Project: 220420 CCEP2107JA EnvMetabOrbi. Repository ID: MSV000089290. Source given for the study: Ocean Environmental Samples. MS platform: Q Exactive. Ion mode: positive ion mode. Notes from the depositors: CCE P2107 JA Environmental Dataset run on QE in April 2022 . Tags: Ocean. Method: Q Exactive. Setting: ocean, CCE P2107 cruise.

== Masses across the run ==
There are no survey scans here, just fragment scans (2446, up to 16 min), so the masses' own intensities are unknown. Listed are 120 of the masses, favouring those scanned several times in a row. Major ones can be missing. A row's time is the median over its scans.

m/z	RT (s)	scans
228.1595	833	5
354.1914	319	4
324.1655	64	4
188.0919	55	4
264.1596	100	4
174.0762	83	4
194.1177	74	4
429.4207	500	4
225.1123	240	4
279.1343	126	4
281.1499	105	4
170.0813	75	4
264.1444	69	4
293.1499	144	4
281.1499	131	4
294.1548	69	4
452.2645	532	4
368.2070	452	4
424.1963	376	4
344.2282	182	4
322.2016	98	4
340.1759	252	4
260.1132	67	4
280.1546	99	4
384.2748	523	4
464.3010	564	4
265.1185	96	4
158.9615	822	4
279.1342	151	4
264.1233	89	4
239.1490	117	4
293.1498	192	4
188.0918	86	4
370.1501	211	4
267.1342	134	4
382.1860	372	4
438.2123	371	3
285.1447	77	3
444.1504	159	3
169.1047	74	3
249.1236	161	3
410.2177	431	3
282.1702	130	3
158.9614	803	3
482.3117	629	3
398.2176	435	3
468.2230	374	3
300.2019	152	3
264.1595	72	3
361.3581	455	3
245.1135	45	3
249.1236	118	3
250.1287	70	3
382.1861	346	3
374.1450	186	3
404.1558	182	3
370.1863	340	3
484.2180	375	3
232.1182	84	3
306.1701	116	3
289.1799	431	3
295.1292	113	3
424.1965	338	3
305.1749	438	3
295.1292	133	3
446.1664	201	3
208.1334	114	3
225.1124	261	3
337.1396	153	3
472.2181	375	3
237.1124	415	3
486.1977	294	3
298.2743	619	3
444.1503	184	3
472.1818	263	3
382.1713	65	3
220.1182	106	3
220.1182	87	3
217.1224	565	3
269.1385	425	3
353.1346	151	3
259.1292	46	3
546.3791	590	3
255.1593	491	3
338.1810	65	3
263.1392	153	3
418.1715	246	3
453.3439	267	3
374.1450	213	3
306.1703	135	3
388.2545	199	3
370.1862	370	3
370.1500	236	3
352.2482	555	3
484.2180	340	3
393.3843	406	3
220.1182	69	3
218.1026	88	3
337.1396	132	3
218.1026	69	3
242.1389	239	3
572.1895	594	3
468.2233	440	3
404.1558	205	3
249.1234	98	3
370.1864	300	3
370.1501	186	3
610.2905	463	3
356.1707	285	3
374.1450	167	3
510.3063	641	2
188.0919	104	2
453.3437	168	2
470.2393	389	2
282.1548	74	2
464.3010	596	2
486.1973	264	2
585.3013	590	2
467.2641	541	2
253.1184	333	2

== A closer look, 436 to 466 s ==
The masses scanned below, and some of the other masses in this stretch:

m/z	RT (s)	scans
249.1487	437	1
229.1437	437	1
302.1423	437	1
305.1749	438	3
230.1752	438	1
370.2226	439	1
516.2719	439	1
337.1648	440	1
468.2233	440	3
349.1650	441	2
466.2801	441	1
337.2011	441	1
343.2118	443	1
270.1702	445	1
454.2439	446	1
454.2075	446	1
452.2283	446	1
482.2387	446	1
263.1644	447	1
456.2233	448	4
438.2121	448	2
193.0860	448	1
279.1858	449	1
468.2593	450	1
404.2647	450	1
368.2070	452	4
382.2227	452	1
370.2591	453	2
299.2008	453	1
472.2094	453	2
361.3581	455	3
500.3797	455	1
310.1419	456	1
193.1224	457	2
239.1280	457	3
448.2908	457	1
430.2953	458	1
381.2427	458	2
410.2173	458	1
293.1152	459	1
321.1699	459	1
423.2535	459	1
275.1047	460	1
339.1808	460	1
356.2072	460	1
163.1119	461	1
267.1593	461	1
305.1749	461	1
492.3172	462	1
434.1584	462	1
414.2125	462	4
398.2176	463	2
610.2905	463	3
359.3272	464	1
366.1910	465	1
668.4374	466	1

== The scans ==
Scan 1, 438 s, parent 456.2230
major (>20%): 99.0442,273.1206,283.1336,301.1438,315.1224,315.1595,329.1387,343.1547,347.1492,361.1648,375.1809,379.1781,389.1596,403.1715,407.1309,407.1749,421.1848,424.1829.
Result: The ion is C22H34NO9+.
Fragment ions: 99.0442 = C5H7O2+; 273.1206 = C12H19NO6+•; 315.1595 = C19H23O4+; 329.1387 = C19H21O5+; 343.1547 = C20H23O5+; 347.1492 = C19H23O6+; 361.1648 = C20H25O6+; 375.1809 = C21H27O6+; 389.1596 = C21H25O7+

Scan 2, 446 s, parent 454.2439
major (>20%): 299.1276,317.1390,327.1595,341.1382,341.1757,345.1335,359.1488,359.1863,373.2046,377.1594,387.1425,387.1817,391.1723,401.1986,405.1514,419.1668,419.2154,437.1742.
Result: Likely formula C23H32O8 ([M+NH4]+, ion C23H36NO8+).

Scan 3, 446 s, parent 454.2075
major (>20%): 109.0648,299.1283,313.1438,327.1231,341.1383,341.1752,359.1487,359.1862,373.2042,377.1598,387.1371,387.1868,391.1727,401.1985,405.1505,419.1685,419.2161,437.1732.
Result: Likely formula C22H28O9 ([M+NH4]+, ion C22H32NO9+).
Fragment ions: 109.0648 = C7H9O+; 313.1438 = C19H21O4+; 327.1231 = C19H19O5+; 341.1383 = C20H21O5+; 341.1752 = C21H25O4+; 359.1487 = C20H23O6+; 359.1862 = C21H27O5+ (loss of CH5NO4); 377.1598 = C20H25O7+ (loss of C2H7NO2)

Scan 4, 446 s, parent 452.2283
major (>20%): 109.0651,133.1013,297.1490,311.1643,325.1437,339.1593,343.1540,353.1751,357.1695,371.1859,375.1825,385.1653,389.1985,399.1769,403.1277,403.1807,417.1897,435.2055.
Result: Likely formula C23H30O8 ([M+NH4]+, ion C23H34NO8+).
Fragment ions: 109.0651 = C7H9O+; 311.1643 = C20H23O3+; 325.1437 = C20H21O4+; 339.1593 = C21H23O4+; 343.1540 = C20H23O5+; 353.1751 = C22H25O4+; 357.1695 = C21H25O5+; 371.1859 = C22H27O5+; 385.1653 = C22H25O6+

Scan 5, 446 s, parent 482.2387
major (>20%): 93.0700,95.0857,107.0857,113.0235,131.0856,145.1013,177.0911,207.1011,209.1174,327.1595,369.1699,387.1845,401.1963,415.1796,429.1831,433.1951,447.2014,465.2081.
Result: Likely formula C24H32O9 ([M+NH4]+, ion C24H36NO9+). A better scan would help confirm this.
Fragment ions: 93.0700 = C7H9+; 95.0857 = C7H11+; 107.0857 = C8H11+; 113.0235 = C5H5O3+; 131.0856 = C10H11+; 145.1013 = C11H13+; 177.0911 = C11H13O2+; 207.1011 = C12H15O3+; 209.1174 = C12H17O3+; 369.1699 = C22H25O5+; 401.1963 = C23H29O6+; 447.2014 = C24H31O8+ (loss of H2O + NH3)

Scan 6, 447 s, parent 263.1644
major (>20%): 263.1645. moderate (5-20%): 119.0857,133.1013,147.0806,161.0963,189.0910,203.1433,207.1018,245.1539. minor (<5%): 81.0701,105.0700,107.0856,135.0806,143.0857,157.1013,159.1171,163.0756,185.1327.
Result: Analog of Terrecyclic Acid (C=C1C(=O)CC2C3CCC(C(=O)O)C12CC3(C)C); mass difference +14.0157, +CH2. Formula C16H22O3, [M+H]+. The formula is firmer than the structure.
Fragment ions: 105.0700 = C8H9+ (loss of C8H14O3); 107.0856 = C8H11+ (loss of C8H12O3); 119.0857 = C9H11+ (loss of C7H12O3); 143.0857 = C11H11+ (loss of C5H12O3); 147.0806 = C10H11O+ (loss of C6H12O2); 157.1013 = C12H13+ (loss of C4H10O3); 159.1171 = C12H15+ (loss of C4H8O3); 161.0963 = C11H13O+ (loss of C5H10O2); 185.1327 = C14H17+ (loss of C2H6O3); 189.0910 = C12H13O2+ (loss of C4H10O); 203.1433 = C14H19O+ (loss of C2H4O2); 207.1018 = C12H15O3+ (loss of C4H8); 245.1539 = C16H21O2+ (loss of H2O); 263.1645 = precursor

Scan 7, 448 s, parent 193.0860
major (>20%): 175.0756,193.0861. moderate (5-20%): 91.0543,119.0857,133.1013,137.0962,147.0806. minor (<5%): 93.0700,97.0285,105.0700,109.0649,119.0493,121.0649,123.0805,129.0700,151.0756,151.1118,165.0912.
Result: Likely formula C11H12O3 ([M+H]+, ion C11H13O3+). A better scan would help confirm this.
Fragment ions: 91.0543 = C7H7+ (loss of C4H6O3); 93.0700 = C7H9+ (loss of C4H4O3); 97.0285 = C5H5O2+ (loss of C6H8O); 105.0700 = C8H9+ (loss of C3H4O3); 109.0649 = C7H9O+ (loss of C4H4O2); 119.0493 = C8H7O+ (loss of C3H6O2); 119.0857 = C9H11+ (loss of C2H2O3); 121.0649 = C8H9O+ (loss of C3H4O2); 123.0805 = C8H11O+ (loss of C3H2O2); 129.0700 = C10H9+ (loss of CH2O2 + H2O); 137.0962 = C9H13O+ (loss of C2O2); 147.0806 = C10H11O+ (loss of CH2O2); 151.0756 = C9H11O2+ (loss of C2H2O); 165.0912 = C10H13O2+ (loss of CO); 175.0756 = C11H11O2+ (loss of H2O); 193.0861 = precursor

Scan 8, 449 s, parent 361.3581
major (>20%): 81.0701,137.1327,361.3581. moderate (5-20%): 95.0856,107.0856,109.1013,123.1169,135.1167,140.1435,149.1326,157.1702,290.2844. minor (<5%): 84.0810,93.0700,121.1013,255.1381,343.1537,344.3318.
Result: Likely formula C24H44N2 ([M+H]+, ion C24H45N2+).
Fragment ions: 81.0701 = C6H9+; 84.0810 = C5H10N+; 93.0700 = C7H9+; 95.0856 = C7H11+; 107.0856 = C8H11+; 109.1013 = C8H13+; 121.1013 = C9H13+; 123.1169 = C9H15+; 135.1167 = C10H15+; 137.1327 = C10H17+; 140.1435 = C9H18N+; 149.1326 = C11H17+; 157.1702 = C9H21N2+; 290.2844 = C20H36N+ (loss of C4H9N); 344.3318 = C24H42N+ (loss of NH3); 361.3581 = precursor
Candidates for C24H44N2 [M+H]+, with the chance of each: CC(C)=CCCC(C)=CCCC(C)=CCN(CC=C(C)C)CCCCN (in silico), p=21%; other, p=79%

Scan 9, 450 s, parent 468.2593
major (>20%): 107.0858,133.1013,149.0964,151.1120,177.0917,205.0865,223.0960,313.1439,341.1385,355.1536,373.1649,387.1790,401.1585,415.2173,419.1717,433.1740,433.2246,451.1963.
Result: Likely formula C24H34O8 ([M+NH4]+, ion C24H38NO8+).
Fragment ions: 107.0858 = C8H11+; 149.0964 = C10H13O+; 151.1120 = C10H15O+; 177.0917 = C11H13O2+; 205.0865 = C12H13O3+; 223.0960 = C12H15O4+; 355.1536 = C21H23O5+; 373.1649 = C21H25O6+

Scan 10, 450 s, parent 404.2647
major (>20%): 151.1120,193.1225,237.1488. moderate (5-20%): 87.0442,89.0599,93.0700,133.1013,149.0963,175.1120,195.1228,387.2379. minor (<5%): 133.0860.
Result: Likely formula C20H34O7 ([M+NH4]+, ion C20H38NO7+). Much of the strong signal is not assigned to this ion.

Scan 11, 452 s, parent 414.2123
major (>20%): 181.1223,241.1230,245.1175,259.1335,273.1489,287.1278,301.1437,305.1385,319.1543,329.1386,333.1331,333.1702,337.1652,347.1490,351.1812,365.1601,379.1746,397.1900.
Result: Likely formula C20H28O8 ([M+NH4]+, ion C20H32NO8+).
Fragment ions: 181.1223 = C11H17O2+; 273.1489 = C17H21O3+; 287.1278 = C17H19O4+; 301.1437 = C18H21O4+; 305.1385 = C17H21O5+; 319.1543 = C18H23O5+; 329.1386 = C19H21O5+; 333.1331 = C18H21O6+; 333.1702 = C19H25O5+; 337.1652 = C18H25O6+ (loss of C2H7NO2); 347.1490 = C19H23O6+; 351.1812 = C19H27O6+ (loss of CH5NO2); 365.1601 = C19H25O7+; 379.1746 = C20H27O7+ (loss of H2O + NH3)

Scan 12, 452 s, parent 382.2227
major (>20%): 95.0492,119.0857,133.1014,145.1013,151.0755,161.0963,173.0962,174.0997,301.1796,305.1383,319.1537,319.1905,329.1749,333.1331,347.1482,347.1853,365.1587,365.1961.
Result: Likely formula C20H28O6 ([M+NH4]+, ion C20H32NO6+).
Fragment ions: 95.0492 = C6H7O+; 119.0857 = C9H11+; 145.1013 = C11H13+; 151.0755 = C9H11O2+; 161.0963 = C11H13O+; 173.0962 = C12H13O+; 301.1796 = C19H25O3+; 305.1383 = C17H21O5+; 319.1537 = C18H23O5+; 319.1905 = C19H27O4+ (loss of CH5NO2); 329.1749 = C20H25O4+ (loss of 2 H2O + NH3); 347.1853 = C20H27O5+ (loss of H2O + NH3); 365.1961 = C20H29O6+ (loss of NH3)
Candidates for C20H28O6 [M+NH4]+, with the chance of each: CC1CC2OC(=O)C3(C)C(=O)CCC(C)(C23)C12CCC1(COC(O)C1)O2, p=8%; CC1CC2OC(=O)C3(C)C(=O)CCC(C)(C23)C12CCC1(CCC(O)O1)O2, p=5%; CC12CCCC34COC(C)(CC(OC1=O)C23)C41CCC2(COC(O)C2)O1, p=5%; other, p=82%

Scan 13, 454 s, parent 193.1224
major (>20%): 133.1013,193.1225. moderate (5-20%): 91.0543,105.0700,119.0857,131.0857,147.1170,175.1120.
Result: The ion is C12H17O2+. Possibly formed in the source.
Fragment ions: 91.0543 = C7H7+ (loss of C5H10O2); 105.0700 = C8H9+ (loss of C4H8O2); 119.0857 = C9H11+ (loss of C3H6O2); 131.0857 = C10H11+ (loss of C2H6O2); 147.1170 = C11H15+ (loss of CH2O2); 175.1120 = C12H15O+ (loss of H2O); 193.1225 = precursor

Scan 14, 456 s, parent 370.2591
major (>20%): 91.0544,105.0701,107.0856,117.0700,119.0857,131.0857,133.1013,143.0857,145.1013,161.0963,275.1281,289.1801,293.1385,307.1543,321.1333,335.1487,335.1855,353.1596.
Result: Likely formula C20H32O5 ([M+NH4]+, ion C20H36NO5+).
Fragment ions: 91.0544 = C7H7+; 105.0701 = C8H9+; 107.0856 = C8H11+; 117.0700 = C9H9+; 119.0857 = C9H11+; 131.0857 = C10H11+; 143.0857 = C11H11+; 145.1013 = C11H13+; 161.0963 = C11H13O+; 289.1801 = C18H25O3+

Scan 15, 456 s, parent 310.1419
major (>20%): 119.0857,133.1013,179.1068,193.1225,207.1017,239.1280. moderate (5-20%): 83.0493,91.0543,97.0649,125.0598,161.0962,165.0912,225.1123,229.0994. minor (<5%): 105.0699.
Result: The ion is C13H25ClNO5+.
Fragment ions: 83.0493 = C5H7O+; 91.0543 = C7H7+; 97.0649 = C6H9O+; 105.0699 = C8H9+; 119.0857 = C9H11+; 125.0598 = C7H9O2+; 161.0962 = C11H13O+; 165.0912 = C10H13O2+; 179.1068 = C11H15O2+; 193.1225 = C12H17O2+; 229.0994 = C12H18ClO2+

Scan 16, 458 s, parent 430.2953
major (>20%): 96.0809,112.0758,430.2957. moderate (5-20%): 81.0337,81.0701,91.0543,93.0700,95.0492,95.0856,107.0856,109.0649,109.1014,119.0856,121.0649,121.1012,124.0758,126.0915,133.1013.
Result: The ion is C26H40NO4+.
Fragment ions: 81.0337 = C5H5O+; 81.0701 = C6H9+; 91.0543 = C7H7+; 93.0700 = C7H9+; 95.0492 = C6H7O+; 95.0856 = C7H11+; 96.0809 = C6H10N+; 107.0856 = C8H11+; 109.0649 = C7H9O+; 109.1014 = C8H13+; 112.0758 = C6H10NO+; 119.0856 = C9H11+; 121.0649 = C8H9O+; 121.1012 = C9H13+; 124.0758 = C7H10NO+; 126.0915 = C7H12NO+; 430.2957 = precursor

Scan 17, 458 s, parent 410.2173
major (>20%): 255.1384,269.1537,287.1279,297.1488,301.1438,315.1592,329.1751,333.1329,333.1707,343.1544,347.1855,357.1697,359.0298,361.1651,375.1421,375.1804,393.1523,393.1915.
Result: Likely formula C21H28O7 ([M+NH4]+, ion C21H32NO7+).
Fragment ions: 269.1537 = C18H21O2+; 297.1488 = C19H21O3+; 301.1438 = C18H21O4+; 315.1592 = C19H23O4+; 329.1751 = C20H25O4+; 333.1329 = C18H21O6+; 333.1707 = C19H25O5+ (loss of C2H7NO2); 343.1544 = C20H23O5+; 347.1855 = C20H27O5+ (loss of CH5NO2); 357.1697 = C21H25O5+ (loss of 2 H2O + NH3); 361.1651 = C20H25O6+; 375.1804 = C21H27O6+ (loss of H2O + NH3); 393.1915 = C21H29O7+ (loss of NH3)

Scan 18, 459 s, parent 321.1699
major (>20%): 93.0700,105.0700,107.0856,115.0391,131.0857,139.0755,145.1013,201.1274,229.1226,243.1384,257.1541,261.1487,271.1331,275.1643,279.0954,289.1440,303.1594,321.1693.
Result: The ion is C18H25O5+.
Fragment ions: 93.0700 = C7H9+; 105.0700 = C8H9+; 107.0856 = C8H11+; 115.0391 = C5H7O3+; 131.0857 = C10H11+ (loss of C8H14O5); 139.0755 = C8H11O2+ (loss of C10H14O3); 145.1013 = C11H13+ (loss of C7H12O5); 201.1274 = C14H17O+ (loss of C4H8O4); 229.1226 = C15H17O2+ (loss of C3H8O3); 243.1384 = C16H19O2+ (loss of C2H6O3); 257.1541 = C17H21O2+ (loss of CH2O2 + H2O); 261.1487 = C16H21O3+ (loss of C2H4O2); 271.1331 = C17H19O3+; 275.1643 = C17H23O3+ (loss of CH2O2); 289.1440 = C17H21O4+ (loss of CH4O); 303.1594 = C18H23O4+ (loss of H2O); 321.1693 = precursor
Candidates, with the chance of each: COC1OC(=O)CC2C3(C)CCCC(C)(C(C)=O)C3C(O)C3OC132 as [M+H-H2O]+, p=25%; COC12CCC3(CO1)C1CCCC(=O)C1CC1OC(=O)C2(C)C13 as [M+H]+ (in silico), p=11%; other, p=64%

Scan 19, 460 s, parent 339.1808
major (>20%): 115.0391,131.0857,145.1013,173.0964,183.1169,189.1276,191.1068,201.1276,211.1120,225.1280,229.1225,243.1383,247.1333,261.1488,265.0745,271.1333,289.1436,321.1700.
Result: Likely formula C18H26O6 ([M+H]+, ion C18H27O6+).
Fragment ions: 115.0391 = C5H7O3+; 131.0857 = C10H11+; 145.1013 = C11H13+ (loss of C7H14O6); 173.0964 = C12H13O+ (loss of C6H14O5); 183.1169 = C14H15+; 189.1276 = C13H17O+ (loss of C5H10O5); 191.1068 = C12H15O2+ (loss of C6H12O4); 201.1276 = C14H17O+ (loss of C4H10O5); 211.1120 = C15H15O+; 225.1280 = C16H17O+; 229.1225 = C15H17O2+; 243.1383 = C16H19O2+; 247.1333 = C15H19O3+ (loss of C3H8O3); 261.1488 = C16H21O3+ (loss of C2H6O3); 271.1333 = C17H19O3+; 289.1436 = C17H21O4+; 321.1700 = C18H25O5+ (loss of H2O)

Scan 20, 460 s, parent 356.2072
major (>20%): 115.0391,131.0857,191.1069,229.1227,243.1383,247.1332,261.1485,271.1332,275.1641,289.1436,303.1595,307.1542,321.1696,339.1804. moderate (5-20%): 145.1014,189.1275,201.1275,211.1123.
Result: Elutes with scan 19, and the two masses fit one molecule, C18H26O6, as [M+H]+ there and [M+NH4]+ here. The ion is then C18H30NO6+.
Fragment ions: 115.0391 = C5H7O3+; 131.0857 = C10H11+; 145.1014 = C11H13+; 189.1275 = C13H17O+ (loss of C5H13NO5); 191.1069 = C12H15O2+ (loss of C6H15NO4); 211.1123 = C15H15O+; 229.1227 = C15H17O2+; 243.1383 = C16H19O2+; 247.1332 = C15H19O3+; 261.1485 = C16H21O3+; 271.1332 = C17H19O3+; 275.1641 = C17H23O3+; 289.1436 = C17H21O4+; 303.1595 = C18H23O4+ (loss of 2 H2O + NH3); 307.1542 = C17H23O5+; 321.1696 = C18H25O5+ (loss of H2O + NH3); 339.1804 = C18H27O6+ (loss of NH3)

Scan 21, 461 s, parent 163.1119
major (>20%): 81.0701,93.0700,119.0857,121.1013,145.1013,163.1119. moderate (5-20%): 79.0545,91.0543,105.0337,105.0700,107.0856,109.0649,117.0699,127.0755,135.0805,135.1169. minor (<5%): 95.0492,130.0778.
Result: The ion is C11H15O+.
Fragment ions: 79.0545 = C6H7+ (loss of C5H8O); 81.0701 = C6H9+ (loss of C5H6O); 91.0543 = C7H7+ (loss of C4H8O); 93.0700 = C7H9+ (loss of C4H6O); 95.0492 = C6H7O+ (loss of C5H8); 105.0337 = C7H5O+ (loss of C4H10); 105.0700 = C8H9+ (loss of C3H6O); 107.0856 = C8H11+ (loss of C3H4O); 109.0649 = C7H9O+ (loss of C4H6); 117.0699 = C9H9+ (loss of C2H6O); 119.0857 = C9H11+ (loss of C2H4O); 121.1013 = C9H13+ (loss of C2H2O); 135.0805 = C9H11O+ (loss of C2H4); 135.1169 = C10H15+ (loss of CO); 145.1013 = C11H13+ (loss of H2O); 163.1119 = precursor

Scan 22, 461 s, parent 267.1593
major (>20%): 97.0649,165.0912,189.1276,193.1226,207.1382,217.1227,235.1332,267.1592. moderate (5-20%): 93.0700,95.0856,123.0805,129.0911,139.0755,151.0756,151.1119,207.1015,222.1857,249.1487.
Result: Level 3: related to the [M+H]+ ion of Methyl jasmonate, CCC=CCC1C(=O)CCC1CC(=O)OC, with +C2H2O (+42.0106 Da). Ion C15H23O4+, neutral C15H22O4. The link is tentative.
Fragment ions: 93.0700 = C7H9+ (loss of C8H14O4); 95.0856 = C7H11+ (loss of C8H12O4); 97.0649 = C6H9O+ (loss of C9H14O3); 123.0805 = C8H11O+ (loss of C7H12O3); 139.0755 = C8H11O2+ (loss of C7H12O2); 151.0756 = C9H11O2+ (loss of C6H12O2); 151.1119 = C10H15O+ (loss of C5H8O3); 165.0912 = C10H13O2+ (loss of C5H10O2); 189.1276 = C13H17O+ (loss of C2H6O3); 193.1226 = C12H17O2+ (loss of C3H6O2); 207.1015 = C12H15O3+ (loss of C3H8O); 207.1382 = C13H19O2+ (loss of C2H4O2); 217.1227 = C14H17O2+; 235.1332 = C14H19O3+ (loss of CH4O); 249.1487 = C15H21O3+ (loss of H2O); 267.1592 = precursor

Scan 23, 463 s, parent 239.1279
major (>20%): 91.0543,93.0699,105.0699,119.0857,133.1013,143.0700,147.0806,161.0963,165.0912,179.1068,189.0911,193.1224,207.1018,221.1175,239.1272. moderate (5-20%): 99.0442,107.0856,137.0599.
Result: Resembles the [M+H]+ spectrum of Methyl jasmonate (CCC=CCC1C(=O)CCC1CC(=O)OC, m/z 225.1485); the precursor differs by +O -H2. Likely C13H18O4, observed as [M+H]+. The formula is firmer than the structure.
Fragment ions: 91.0543 = C7H7+ (loss of C6H12O4); 93.0699 = C7H9+ (loss of C6H10O4); 99.0442 = C5H7O2+ (loss of C8H12O2); 105.0699 = C8H9+ (loss of C5H10O4); 107.0856 = C8H11+ (loss of C5H8O4); 119.0857 = C9H11+ (loss of C4H8O4); 137.0599 = C8H9O2+ (loss of C5H10O2); 147.0806 = C10H11O+ (loss of C3H8O3); 161.0963 = C11H13O+ (loss of C2H6O3); 165.0912 = C10H13O2+ (loss of C3H6O2); 179.1068 = C11H15O2+ (loss of C2H4O2); 189.0911 = C12H13O2+; 193.1224 = C12H17O2+ (loss of CH2O2); 207.1018 = C12H15O3+ (loss of CH4O); 221.1175 = C13H17O3+ (loss of H2O); 239.1272 = precursor

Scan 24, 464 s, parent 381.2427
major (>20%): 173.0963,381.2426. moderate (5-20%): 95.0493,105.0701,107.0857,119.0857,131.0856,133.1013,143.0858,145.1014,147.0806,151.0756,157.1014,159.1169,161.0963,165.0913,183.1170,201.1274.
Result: The ion is C25H33O3+.
Fragment ions: 95.0493 = C6H7O+; 105.0701 = C8H9+; 107.0857 = C8H11+; 119.0857 = C9H11+; 131.0856 = C10H11+; 143.0858 = C11H11+; 145.1014 = C11H13+; 147.0806 = C10H11O+; 151.0756 = C9H11O2+; 157.1014 = C12H13+; 159.1169 = C12H15+; 161.0963 = C11H13O+; 165.0913 = C10H13O2+; 173.0963 = C12H13O+; 183.1170 = C14H15+ (loss of C11H18O3); 201.1274 = C14H17O+ (loss of C11H16O2); 381.2426 = precursor

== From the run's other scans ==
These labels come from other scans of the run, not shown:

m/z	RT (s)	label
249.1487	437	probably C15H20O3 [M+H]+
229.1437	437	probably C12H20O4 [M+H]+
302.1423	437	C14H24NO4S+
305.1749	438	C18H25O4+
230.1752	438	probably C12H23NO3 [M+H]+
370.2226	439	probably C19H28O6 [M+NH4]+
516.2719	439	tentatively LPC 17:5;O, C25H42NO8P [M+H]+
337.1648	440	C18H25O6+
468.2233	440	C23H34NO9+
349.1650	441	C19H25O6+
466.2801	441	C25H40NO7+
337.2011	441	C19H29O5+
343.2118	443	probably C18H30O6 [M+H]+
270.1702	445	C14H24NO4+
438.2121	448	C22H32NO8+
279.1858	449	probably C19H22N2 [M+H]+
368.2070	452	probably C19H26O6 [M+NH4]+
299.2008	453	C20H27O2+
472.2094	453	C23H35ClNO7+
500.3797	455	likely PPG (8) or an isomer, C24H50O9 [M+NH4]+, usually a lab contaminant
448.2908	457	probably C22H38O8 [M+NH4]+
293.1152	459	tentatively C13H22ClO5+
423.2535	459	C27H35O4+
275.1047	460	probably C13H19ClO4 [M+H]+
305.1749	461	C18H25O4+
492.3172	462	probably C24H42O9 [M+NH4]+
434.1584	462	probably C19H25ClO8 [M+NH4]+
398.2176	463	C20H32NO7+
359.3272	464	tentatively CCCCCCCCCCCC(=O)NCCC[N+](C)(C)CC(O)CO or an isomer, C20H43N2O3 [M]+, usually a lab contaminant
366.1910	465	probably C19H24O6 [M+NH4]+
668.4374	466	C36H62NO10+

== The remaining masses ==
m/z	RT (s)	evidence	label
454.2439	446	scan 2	probably C23H32O8 [M+NH4]+
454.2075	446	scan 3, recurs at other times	probably C22H28O9 [M+NH4]+ (perhaps background, or a peak's tail)
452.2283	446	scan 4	probably C23H30O8 [M+NH4]+
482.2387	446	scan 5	probably C24H32O9 [M+NH4]+
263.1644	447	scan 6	probably C16H22O3 [M+H]+
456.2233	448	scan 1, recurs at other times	C22H34NO9+ (perhaps background, or a peak's tail)
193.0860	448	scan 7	probably C11H12O3 [M+H]+
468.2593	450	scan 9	probably C24H34O8 [M+NH4]+
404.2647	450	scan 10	probably C20H34O7 [M+NH4]+ (the spectrum may be mixed)
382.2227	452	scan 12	probably C20H28O6 [M+NH4]+
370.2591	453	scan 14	probably C20H32O5 [M+NH4]+
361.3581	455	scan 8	probably C24H44N2 [M+H]+
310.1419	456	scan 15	C13H25ClNO5+
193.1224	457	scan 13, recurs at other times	C12H17O2+ (perhaps background, or a peak's tail)
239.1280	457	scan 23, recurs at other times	probably C13H18O4 [M+H]+ (perhaps background, or a peak's tail)
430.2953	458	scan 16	C26H40NO4+
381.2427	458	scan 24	C25H33O3+
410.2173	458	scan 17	probably C21H28O7 [M+NH4]+
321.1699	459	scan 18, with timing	probably [M+H-H2O]+ of the molecule that gives 339.1808 (C18H26O6)
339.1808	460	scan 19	probably C18H26O6 [M+H]+
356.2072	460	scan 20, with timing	probably [M+NH4]+ of the molecule that gives 339.1808 (C18H26O6)
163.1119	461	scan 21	C11H15O+
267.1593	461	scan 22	probably C15H22O4 [M+H]+
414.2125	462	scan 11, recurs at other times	probably C20H28O8 [M+NH4]+ (perhaps background, or a peak's tail)
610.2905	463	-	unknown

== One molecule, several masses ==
- At 460 s, 3 masses probably come from one molecule, C18H26O6: 339.1808 [M+H]+, 356.2072 [M+NH4]+ and 321.1699 [M+H-H2O]+.